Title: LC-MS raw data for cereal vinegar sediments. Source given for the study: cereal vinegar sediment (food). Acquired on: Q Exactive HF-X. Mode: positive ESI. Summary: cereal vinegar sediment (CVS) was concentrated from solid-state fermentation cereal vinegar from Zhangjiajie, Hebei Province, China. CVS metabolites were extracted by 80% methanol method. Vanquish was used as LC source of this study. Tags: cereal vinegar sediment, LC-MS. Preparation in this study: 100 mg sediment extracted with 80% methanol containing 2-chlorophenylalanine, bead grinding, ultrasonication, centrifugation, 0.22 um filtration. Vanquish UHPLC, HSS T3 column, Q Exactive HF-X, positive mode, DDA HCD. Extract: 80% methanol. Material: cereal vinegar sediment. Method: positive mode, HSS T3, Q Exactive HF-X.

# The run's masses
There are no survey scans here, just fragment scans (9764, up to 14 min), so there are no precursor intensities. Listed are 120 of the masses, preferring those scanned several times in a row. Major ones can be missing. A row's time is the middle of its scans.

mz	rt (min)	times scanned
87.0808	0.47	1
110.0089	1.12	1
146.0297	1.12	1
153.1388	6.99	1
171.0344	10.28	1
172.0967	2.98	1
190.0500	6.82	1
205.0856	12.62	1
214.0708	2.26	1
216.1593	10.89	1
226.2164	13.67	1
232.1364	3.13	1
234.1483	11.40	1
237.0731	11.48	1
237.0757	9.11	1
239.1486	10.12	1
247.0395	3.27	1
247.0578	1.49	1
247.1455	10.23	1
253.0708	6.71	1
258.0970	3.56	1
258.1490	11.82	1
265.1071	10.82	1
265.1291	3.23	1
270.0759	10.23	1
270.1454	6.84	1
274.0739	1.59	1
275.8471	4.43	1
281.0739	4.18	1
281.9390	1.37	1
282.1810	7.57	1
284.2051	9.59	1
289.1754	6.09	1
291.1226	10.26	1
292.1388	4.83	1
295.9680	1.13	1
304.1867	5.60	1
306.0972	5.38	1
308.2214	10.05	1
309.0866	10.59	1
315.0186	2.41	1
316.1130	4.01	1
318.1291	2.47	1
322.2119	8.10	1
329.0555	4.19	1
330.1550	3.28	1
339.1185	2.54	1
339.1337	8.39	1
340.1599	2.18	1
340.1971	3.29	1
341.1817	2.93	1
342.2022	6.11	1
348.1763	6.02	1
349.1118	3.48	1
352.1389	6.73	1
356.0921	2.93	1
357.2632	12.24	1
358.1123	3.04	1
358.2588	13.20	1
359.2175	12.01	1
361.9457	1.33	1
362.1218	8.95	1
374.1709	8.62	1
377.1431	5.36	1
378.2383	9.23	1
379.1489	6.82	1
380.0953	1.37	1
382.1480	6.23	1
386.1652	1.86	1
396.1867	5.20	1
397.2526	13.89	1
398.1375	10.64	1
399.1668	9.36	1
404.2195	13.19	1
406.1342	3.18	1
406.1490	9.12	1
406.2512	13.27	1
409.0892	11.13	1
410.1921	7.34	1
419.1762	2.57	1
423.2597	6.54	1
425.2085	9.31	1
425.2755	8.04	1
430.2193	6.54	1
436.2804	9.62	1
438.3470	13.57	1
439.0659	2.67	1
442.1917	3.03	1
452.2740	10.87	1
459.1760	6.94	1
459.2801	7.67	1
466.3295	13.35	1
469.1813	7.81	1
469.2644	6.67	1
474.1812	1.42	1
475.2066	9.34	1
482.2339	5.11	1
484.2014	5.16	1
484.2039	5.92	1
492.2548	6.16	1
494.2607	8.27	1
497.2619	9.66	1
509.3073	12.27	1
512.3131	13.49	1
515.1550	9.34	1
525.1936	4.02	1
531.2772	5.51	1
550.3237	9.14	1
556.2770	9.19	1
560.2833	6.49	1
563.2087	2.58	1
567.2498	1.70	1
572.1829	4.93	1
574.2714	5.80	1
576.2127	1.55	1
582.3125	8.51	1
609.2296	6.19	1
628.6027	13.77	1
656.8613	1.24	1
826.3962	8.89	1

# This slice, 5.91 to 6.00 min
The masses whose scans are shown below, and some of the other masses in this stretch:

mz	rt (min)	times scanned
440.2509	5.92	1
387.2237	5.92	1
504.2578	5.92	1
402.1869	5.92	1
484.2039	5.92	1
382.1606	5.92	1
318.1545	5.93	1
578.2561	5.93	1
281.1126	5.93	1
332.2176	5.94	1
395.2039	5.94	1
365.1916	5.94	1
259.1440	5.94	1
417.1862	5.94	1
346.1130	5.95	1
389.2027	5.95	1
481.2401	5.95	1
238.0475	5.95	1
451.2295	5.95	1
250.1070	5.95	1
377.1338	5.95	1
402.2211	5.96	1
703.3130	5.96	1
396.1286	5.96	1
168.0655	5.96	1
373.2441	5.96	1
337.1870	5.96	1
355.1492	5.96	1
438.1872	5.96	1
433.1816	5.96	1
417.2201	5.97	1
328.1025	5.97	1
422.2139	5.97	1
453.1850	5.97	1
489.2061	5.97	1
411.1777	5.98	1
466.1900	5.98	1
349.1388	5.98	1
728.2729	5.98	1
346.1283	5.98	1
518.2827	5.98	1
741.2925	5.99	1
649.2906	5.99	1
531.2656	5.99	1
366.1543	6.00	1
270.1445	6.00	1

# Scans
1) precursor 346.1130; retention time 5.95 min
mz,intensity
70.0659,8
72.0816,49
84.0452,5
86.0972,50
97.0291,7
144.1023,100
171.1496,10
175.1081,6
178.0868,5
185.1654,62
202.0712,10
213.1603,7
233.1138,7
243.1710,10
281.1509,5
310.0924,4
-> Low-mass fragments fit 144.1023 C7H14NO2+, 97.0291 C5H5O2+, 86.0972 C5H12N+, 72.0816 C4H10N+, 70.0659 C4H8N+. Often a marker: 86.0972 (leucine or isoleucine immonium); isomers are possible.

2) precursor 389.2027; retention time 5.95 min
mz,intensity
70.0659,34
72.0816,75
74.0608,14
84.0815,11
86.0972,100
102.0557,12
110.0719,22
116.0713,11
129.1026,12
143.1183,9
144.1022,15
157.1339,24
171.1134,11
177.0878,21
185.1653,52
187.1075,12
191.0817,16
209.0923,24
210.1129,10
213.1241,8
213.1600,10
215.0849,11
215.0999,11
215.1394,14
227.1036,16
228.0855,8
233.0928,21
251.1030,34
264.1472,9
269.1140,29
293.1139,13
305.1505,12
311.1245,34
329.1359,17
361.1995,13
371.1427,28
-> Tentative composition C16H29N4O7+. Estimated probability 0.54.
Assigned peaks:
  70.0659 C4H8N+
  72.0816 C4H10N+
  74.0608 C3H8NO+
  84.0815 C5H10N+
  86.0972 C5H12N+
  102.0557 C4H8NO2+
  110.0719 C5H8N3+
  116.0713 C5H10NO2+
  129.1026 C6H13N2O+
  143.1183 C7H15N2O+
  144.1022 C7H14NO2+
  157.1339 C8H17N2O+
  171.1134 C8H15N2O2+
  177.0878 C6H13N2O4+
  185.1653 C10H21N2O+
  191.0817 C10H11N2O2+
  209.0923 C10H13N2O3+ (loss of C6H16N2O4)
  210.1129 C11H16NO3+ (loss of C5H13N3O4)
  213.1241 C10H17N2O3+ (loss of C6H12N2O4)
  213.1600 C11H21N2O2+ (loss of C5H8N2O5)
  215.0999 C4H15N4O6+ (loss of C12H14O)
  215.1394 C10H19N2O3+ (loss of C6H10N2O4)
  227.1036 C10H15N2O4+ (loss of C6H14N2O3)
  269.1140 C12H17N2O5+ (loss of C4H12N2O2)
  293.1139 C14H17N2O5+
  311.1245 C14H19N2O6+
  329.1359 C14H21N2O7+ (loss of C2H8N2)
Structure candidates for C16H28N4O7 [M+H]+, most likely first:
  CC(C)CC(N)C(=O)NC(C)C(=O)NC(C)C(=O)NC(CC(=O)O)C(=O)O 0.07
  CC(C)CC(NC(N)=O)C(=O)NC(C(=O)NC(CC(=O)O)C(=O)O)C(C)C (in silico) 0.04
  not listed 0.89

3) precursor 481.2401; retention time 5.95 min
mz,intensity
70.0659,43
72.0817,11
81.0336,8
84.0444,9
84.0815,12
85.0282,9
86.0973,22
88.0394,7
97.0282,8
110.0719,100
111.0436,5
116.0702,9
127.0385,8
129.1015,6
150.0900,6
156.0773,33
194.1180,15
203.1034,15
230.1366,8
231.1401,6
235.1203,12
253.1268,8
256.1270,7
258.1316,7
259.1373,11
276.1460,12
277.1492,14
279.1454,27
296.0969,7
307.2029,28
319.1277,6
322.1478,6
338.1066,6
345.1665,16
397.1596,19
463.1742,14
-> Low-mass fragments fit 156.0773 C6H10N3O2+, 110.0719 C5H8N3+, 88.0394 C3H6NO2+, 86.0973 C5H12N+, 85.0282 C4H5O2+, 84.0815 C5H10N+, 84.0444 C4H6NO+, 81.0336 C5H5O+, 70.0659 C4H8N+. Often a marker: 110.0719 (histidine immonium), 86.0973 (leucine or isoleucine immonium), 70.0659 (proline immonium); isomers are possible. Tentative formulas, best first: C21H33N6O7+, score 0.13.

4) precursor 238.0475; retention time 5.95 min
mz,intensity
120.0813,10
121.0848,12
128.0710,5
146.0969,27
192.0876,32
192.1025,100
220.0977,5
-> No confident match or formula.

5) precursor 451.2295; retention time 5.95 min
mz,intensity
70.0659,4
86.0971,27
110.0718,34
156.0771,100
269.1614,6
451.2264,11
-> Tentative composition C20H31N6O6+. Estimated probability 0.83.
Assigned peaks:
  70.0659 C4H8N+
  86.0971 C5H12N+
  110.0718 C5H8N3+
  156.0771 C6H10N3O2+
  269.1614 C12H21N4O3+ (loss of C8H10N2O3)

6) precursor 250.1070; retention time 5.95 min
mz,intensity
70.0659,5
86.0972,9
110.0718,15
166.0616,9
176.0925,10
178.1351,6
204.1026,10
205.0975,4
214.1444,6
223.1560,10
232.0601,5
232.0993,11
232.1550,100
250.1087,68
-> Tentative composition C13H16NO4+. A better scan would help confirm this.

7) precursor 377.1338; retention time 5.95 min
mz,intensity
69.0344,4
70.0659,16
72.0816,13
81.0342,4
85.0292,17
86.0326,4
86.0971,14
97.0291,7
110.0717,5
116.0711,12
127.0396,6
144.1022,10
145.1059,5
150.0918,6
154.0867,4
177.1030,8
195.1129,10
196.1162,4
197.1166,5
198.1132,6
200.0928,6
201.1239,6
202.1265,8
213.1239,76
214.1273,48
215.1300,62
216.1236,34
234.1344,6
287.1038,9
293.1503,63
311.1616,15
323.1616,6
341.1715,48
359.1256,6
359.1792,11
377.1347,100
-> Tentative composition C18H21N2O7+. A better scan would help confirm this. Estimated probability 0.71.
Assigned peaks:
  69.0344 C4H5O+
  70.0659 C4H8N+
  72.0816 C4H10N+
  81.0342 C5H5O+
  85.0292 C4H5O2+
  86.0971 C5H12N+
  97.0291 C5H5O2+
  116.0711 C5H10NO2+
  127.0396 C6H7O3+
  144.1022 C7H14NO2+
  150.0918 C9H12NO+
  154.0867 C8H12NO2+
  177.1030 C10H13N2O+
  195.1129 C10H15N2O2+ (loss of C8H6O5)
  198.1132 C10H16NO3+ (loss of C8H5NO4)
  200.0928 C9H14NO4+ (loss of C9H7NO3)
  213.1239 C10H17N2O3+ (loss of C8H4O4)
  287.1038 C15H15N2O4+ (loss of C3H6O3)
  293.1503 C15H21N2O4+ (loss of C3O3)
  359.1256 C18H19N2O6+ (loss of H2O)
  377.1347 precursor

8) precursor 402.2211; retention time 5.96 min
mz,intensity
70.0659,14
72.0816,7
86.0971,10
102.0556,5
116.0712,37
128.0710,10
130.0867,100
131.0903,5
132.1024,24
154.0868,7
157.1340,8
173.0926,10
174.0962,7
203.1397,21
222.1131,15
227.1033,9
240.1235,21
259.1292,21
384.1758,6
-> Low-mass fragments fit 173.0926 C7H13N2O3+, 157.1340 C8H17N2O+, 154.0868 C8H12NO2+, 132.1024 C6H14NO2+, 130.0867 C6H12NO2+, 128.0710 C6H10NO2+, 116.0712 C5H10NO2+, 86.0971 C5H12N+, 72.0816 C4H10N+, 70.0659 C4H8N+.

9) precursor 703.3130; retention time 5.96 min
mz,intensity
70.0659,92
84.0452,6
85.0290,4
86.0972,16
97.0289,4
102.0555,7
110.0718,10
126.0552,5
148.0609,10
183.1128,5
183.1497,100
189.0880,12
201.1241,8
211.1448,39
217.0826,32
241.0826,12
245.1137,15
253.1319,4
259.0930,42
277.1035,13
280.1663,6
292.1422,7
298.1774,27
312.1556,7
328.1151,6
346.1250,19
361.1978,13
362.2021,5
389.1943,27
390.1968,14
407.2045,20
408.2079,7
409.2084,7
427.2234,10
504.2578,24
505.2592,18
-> Tentative formulas, best first: C38H44FN4O8+, score 0.84. If right, neutral C38H43FN4O8, [M+H]+. Assuming C38H44FN4O8+: fragment formulas: 504.2578 C31H35FNO4+, 409.2084 C28H26FN2+, 407.2045 C26H28FO3+, 298.1774 C14H24N3O4+, 280.1663 C14H22N3O3+, 253.1319 C8H18FN4O4+, 245.1137 C10H17N2O5+, 241.0826 C10H13N2O5+, 217.0826 C8H13N2O5+, 211.1448 C11H19N2O2+, 201.1241 C9H17N2O3+, 189.0880 C7H13N2O4+, 183.1497 C10H19N2O+, 183.1128 C9H15N2O2+, 148.0609 C5H10NO4+, 126.0552 C6H8NO2+, 110.0718 C5H8N3+, 102.0555 C4H8NO2+, 97.0289 C5H5O2+, 86.0972 C5H12N+, 85.0290 C4H5O2+, 84.0452 C4H6NO+, 70.0659 C4H8N+.

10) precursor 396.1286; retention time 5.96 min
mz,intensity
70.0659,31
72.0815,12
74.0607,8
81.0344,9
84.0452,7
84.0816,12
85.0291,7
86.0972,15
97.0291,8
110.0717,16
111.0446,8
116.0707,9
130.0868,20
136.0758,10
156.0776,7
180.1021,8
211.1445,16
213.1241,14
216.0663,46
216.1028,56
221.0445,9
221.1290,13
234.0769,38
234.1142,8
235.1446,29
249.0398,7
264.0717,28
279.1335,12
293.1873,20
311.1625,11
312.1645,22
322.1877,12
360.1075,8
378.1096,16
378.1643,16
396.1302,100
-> Losses from the precursor: C6H10O5 to 234.0769, C6H12O6 to 216.0663. Low-mass fragments fit 156.0776 C6H10N3O2+, 130.0868 C6H12NO2+, 116.0707 C5H10NO2+, 111.0446 C6H7O2+, 110.0717 C5H8N3+, 97.0291 C5H5O2+, 86.0972 C5H12N+, 85.0291 C4H5O2+, 84.0816 C5H10N+, 84.0452 C4H6NO+, 81.0344 C5H5O+, 74.0607 C3H8NO+, 72.0815 C4H10N+, 70.0659 C4H8N+. Often a marker: 110.0717 (histidine immonium), 86.0972 (leucine or isoleucine immonium), 84.0816 (lysine or pipecolate immonium); isomers are possible.

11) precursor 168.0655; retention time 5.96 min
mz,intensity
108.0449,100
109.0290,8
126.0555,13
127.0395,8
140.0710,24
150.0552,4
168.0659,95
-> The ion is C8H10NO3+. Estimated probability 1.00.
Assigned peaks:
  108.0449 C6H6NO+ (loss of C2H4O2)
  109.0290 C6H5O2+ (loss of C2H5NO)
  126.0555 C6H8NO2+ (loss of C2H2O)
  127.0395 C6H7O3+ (loss of C2H3N)
  140.0710 C7H10NO2+ (loss of CO)
  150.0552 C8H8NO2+ (loss of H2O)
  168.0659 precursor

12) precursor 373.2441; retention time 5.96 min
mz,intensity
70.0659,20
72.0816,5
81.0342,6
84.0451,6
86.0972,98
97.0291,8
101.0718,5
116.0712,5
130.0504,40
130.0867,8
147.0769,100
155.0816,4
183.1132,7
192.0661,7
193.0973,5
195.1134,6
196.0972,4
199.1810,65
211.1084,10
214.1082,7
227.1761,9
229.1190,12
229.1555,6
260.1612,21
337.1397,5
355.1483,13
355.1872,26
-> Ion C17H33N4O5+, likely [M+H]+ of C17H32N4O5; structure open. Estimated probability 1.00.
Assigned peaks:
  70.0659 C4H8N+
  72.0816 C4H10N+
  81.0342 C5H5O+
  84.0451 C4H6NO+
  86.0972 C5H12N+
  97.0291 C5H5O2+
  101.0718 C4H9N2O+
  116.0712 C5H10NO2+
  130.0504 C5H8NO3+
  130.0867 C6H12NO2+
  147.0769 C5H11N2O3+
  155.0816 C7H11N2O2+
  183.1132 C9H15N2O2+ (loss of C8H18N2O3)
  192.0661 C10H10NO3+
  193.0973 C10H13N2O2+
  195.1134 C10H15N2O2+ (loss of C7H18N2O3)
  196.0972 C10H14NO3+ (loss of C7H19N3O2)
  199.1810 C11H23N2O+ (loss of C6H10N2O4)
  211.1084 C10H15N2O3+ (loss of C7H18N2O2)
  214.1082 C10H16NO4+ (loss of C7H17N3O)
  227.1761 C12H23N2O2+ (loss of C5H10N2O3)
  229.1190 C10H17N2O4+ (loss of C7H16N2O)
  229.1555 C11H21N2O3+ (loss of C6H12N2O2)
  260.1612 C11H22N3O4+ (loss of C6H11NO)

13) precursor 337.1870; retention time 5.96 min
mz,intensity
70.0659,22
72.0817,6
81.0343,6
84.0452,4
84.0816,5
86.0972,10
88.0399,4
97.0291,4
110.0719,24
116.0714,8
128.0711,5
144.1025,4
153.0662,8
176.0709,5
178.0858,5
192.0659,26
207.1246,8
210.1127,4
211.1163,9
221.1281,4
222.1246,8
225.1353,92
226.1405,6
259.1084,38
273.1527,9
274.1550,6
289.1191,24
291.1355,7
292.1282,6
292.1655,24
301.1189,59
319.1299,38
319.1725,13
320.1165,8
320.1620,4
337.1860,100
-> Low-mass fragments fit 153.0662 C7H9N2O2+, 128.0711 C6H10NO2+, 116.0714 C5H10NO2+, 110.0719 C5H8N3+, 86.0972 C5H12N+, 84.0816 C5H10N+, 81.0343 C5H5O+, 72.0817 C4H10N+, 70.0659 C4H8N+. Often a marker: 110.0719 (histidine immonium), 70.0659 (proline immonium); isomers are possible.

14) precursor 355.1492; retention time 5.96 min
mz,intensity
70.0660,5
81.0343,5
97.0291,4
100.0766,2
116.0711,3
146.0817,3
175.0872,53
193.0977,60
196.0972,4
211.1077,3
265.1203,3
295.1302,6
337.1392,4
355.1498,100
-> Ion C16H23N2O7+, likely [M+H]+ of C16H22N2O7; structure open. Estimated probability 0.73.
Assigned peaks:
  70.0660 C4H8N+
  81.0343 C5H5O+
  97.0291 C5H5O2+
  100.0766 C5H10NO+
  116.0711 C5H10NO2+
  146.0817 C6H12NO3+
  175.0872 C10H11N2O+ (loss of C6H12O6)
  193.0977 C10H13N2O2+ (loss of C6H10O5)
  196.0972 C10H14NO3+ (loss of C6H9NO4)
  211.1077 C10H15N2O3+ (loss of C6H8O4)
  265.1203 C13H17N2O4+ (loss of C3H6O3)
  295.1302 C14H19N2O5+ (loss of C2H4O2)
  355.1498 precursor

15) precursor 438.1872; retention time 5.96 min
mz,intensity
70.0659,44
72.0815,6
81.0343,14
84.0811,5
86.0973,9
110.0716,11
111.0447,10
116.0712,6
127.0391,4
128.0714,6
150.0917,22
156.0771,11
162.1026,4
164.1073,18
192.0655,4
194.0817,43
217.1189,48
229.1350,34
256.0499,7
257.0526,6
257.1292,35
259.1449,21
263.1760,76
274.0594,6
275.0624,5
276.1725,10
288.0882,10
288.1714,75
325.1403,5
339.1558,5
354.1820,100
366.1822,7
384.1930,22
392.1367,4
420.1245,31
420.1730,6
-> Tentative formulas, best first: C20H28N3O8+, score 0.85. If right, neutral C20H27N3O8, [M+H]+. Assuming C20H28N3O8+: assigned ions: 392.1367 C19H22NO8+, 339.1558 C16H23N2O6+, 325.1403 C15H21N2O6+, 288.1714 C16H22N3O2+, 288.0882 C15H14NO5+, 276.1725 C15H22N3O2+, 263.1760 C15H23N2O2+, 259.1449 C15H19N2O2+, 257.1292 C15H17N2O2+, 229.1350 C14H17N2O+, 217.1189 C9H17N2O4+, 194.0817 C10H12NO3+, 192.0655 C10H10NO3+, 164.1073 C10H14NO+, 162.1026 C9H12N3+, 156.0771 C6H10N3O2+, 150.0917 C9H12NO+, 128.0714 C6H10NO2+, 127.0391 C6H7O3+, 116.0712 C5H10NO2+, 111.0447 C6H7O2+, 110.0716 C5H8N3+, 86.0973 C5H12N+, 84.0811 C5H10N+, 81.0343 C5H5O+, 72.0815 C4H10N+, 70.0659 C4H8N+.

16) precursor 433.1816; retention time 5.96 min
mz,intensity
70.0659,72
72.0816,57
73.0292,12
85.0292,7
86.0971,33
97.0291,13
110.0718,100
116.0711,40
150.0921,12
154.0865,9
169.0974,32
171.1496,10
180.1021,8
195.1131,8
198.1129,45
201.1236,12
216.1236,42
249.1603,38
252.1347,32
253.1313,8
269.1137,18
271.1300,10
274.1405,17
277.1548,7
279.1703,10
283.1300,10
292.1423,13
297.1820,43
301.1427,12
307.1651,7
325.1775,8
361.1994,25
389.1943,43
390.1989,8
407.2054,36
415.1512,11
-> Losses from the precursor: CO2 to 389.1943. Low-mass fragments fit 171.1496 C9H19N2O+, 150.0921 C9H12NO+, 116.0711 C5H10NO2+, 110.0718 C5H8N3+, 97.0291 C5H5O2+, 86.0971 C5H12N+, 85.0292 C4H5O2+, 73.0292 C3H5O2+, 72.0816 C4H10N+, 70.0659 C4H8N+. Often a marker: 110.0718 (histidine immonium), 86.0971 (leucine or isoleucine immonium), 70.0659 (proline immonium); isomers are possible.

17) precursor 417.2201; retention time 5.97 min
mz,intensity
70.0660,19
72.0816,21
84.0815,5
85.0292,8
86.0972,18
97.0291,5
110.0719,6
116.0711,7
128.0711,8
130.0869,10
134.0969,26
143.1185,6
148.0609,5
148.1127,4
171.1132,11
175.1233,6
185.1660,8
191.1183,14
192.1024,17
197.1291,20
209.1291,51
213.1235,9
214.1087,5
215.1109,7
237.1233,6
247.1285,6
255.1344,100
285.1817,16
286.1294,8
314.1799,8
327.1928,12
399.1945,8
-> Low-mass fragments fit 171.1132 C8H15N2O2+, 143.1185 C7H15N2O+, 134.0969 C9H12N+, 130.0869 C6H12NO2+, 128.0711 C6H10NO2+, 116.0711 C5H10NO2+, 110.0719 C5H8N3+, 86.0972 C5H12N+, 85.0292 C4H5O2+, 84.0815 C5H10N+, 72.0816 C4H10N+, 70.0660 C4H8N+. Often a marker: 86.0972 (leucine or isoleucine immonium), 70.0660 (proline immonium); isomers are possible.

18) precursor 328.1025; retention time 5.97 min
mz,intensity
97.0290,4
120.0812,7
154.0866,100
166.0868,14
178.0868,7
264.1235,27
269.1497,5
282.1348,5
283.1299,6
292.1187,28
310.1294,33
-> Tentative composition C14H18NO8+. Estimated probability 0.59.
Assigned peaks:
  97.0290 C5H5O2+
  120.0812 C8H10N+
  154.0866 C8H12NO2+ (loss of C6H6O6)
  166.0868 C9H12NO2+ (loss of C5H6O6)
  178.0868 C10H12NO2+ (loss of C4H6O6)

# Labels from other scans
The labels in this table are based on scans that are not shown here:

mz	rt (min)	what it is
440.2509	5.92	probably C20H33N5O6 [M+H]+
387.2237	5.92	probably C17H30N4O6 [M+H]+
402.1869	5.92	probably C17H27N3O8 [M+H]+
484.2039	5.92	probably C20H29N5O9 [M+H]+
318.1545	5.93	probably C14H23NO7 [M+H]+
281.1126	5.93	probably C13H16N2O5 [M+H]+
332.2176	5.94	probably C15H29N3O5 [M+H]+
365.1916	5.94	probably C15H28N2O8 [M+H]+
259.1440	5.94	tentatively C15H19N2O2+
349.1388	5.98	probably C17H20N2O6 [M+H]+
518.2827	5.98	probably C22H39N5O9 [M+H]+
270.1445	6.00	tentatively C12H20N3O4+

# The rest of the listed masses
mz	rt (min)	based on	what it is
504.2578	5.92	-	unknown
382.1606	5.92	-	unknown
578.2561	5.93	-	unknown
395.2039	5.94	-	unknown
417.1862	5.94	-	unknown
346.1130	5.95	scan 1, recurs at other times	unknown (perhaps background, or a peak's tail)
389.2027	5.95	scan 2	tentatively C16H29N4O7+
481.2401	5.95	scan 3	unknown
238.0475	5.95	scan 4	unknown
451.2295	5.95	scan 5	tentatively C20H31N6O6+
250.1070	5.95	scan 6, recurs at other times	tentatively C13H16NO4+ (perhaps background, or a peak's tail)
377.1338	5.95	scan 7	tentatively C18H21N2O7+
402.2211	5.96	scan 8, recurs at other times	unknown (perhaps background, or a peak's tail)
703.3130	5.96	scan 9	unknown
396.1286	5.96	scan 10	unknown
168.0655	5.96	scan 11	C8H10NO3+
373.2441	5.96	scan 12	probably C17H32N4O5 [M+H]+
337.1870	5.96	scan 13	unknown
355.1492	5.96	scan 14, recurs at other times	probably C16H22N2O7 [M+H]+ (perhaps background, or a peak's tail)
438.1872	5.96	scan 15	unknown
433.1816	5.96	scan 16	unknown
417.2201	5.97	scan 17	unknown
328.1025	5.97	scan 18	tentatively C14H18NO8+
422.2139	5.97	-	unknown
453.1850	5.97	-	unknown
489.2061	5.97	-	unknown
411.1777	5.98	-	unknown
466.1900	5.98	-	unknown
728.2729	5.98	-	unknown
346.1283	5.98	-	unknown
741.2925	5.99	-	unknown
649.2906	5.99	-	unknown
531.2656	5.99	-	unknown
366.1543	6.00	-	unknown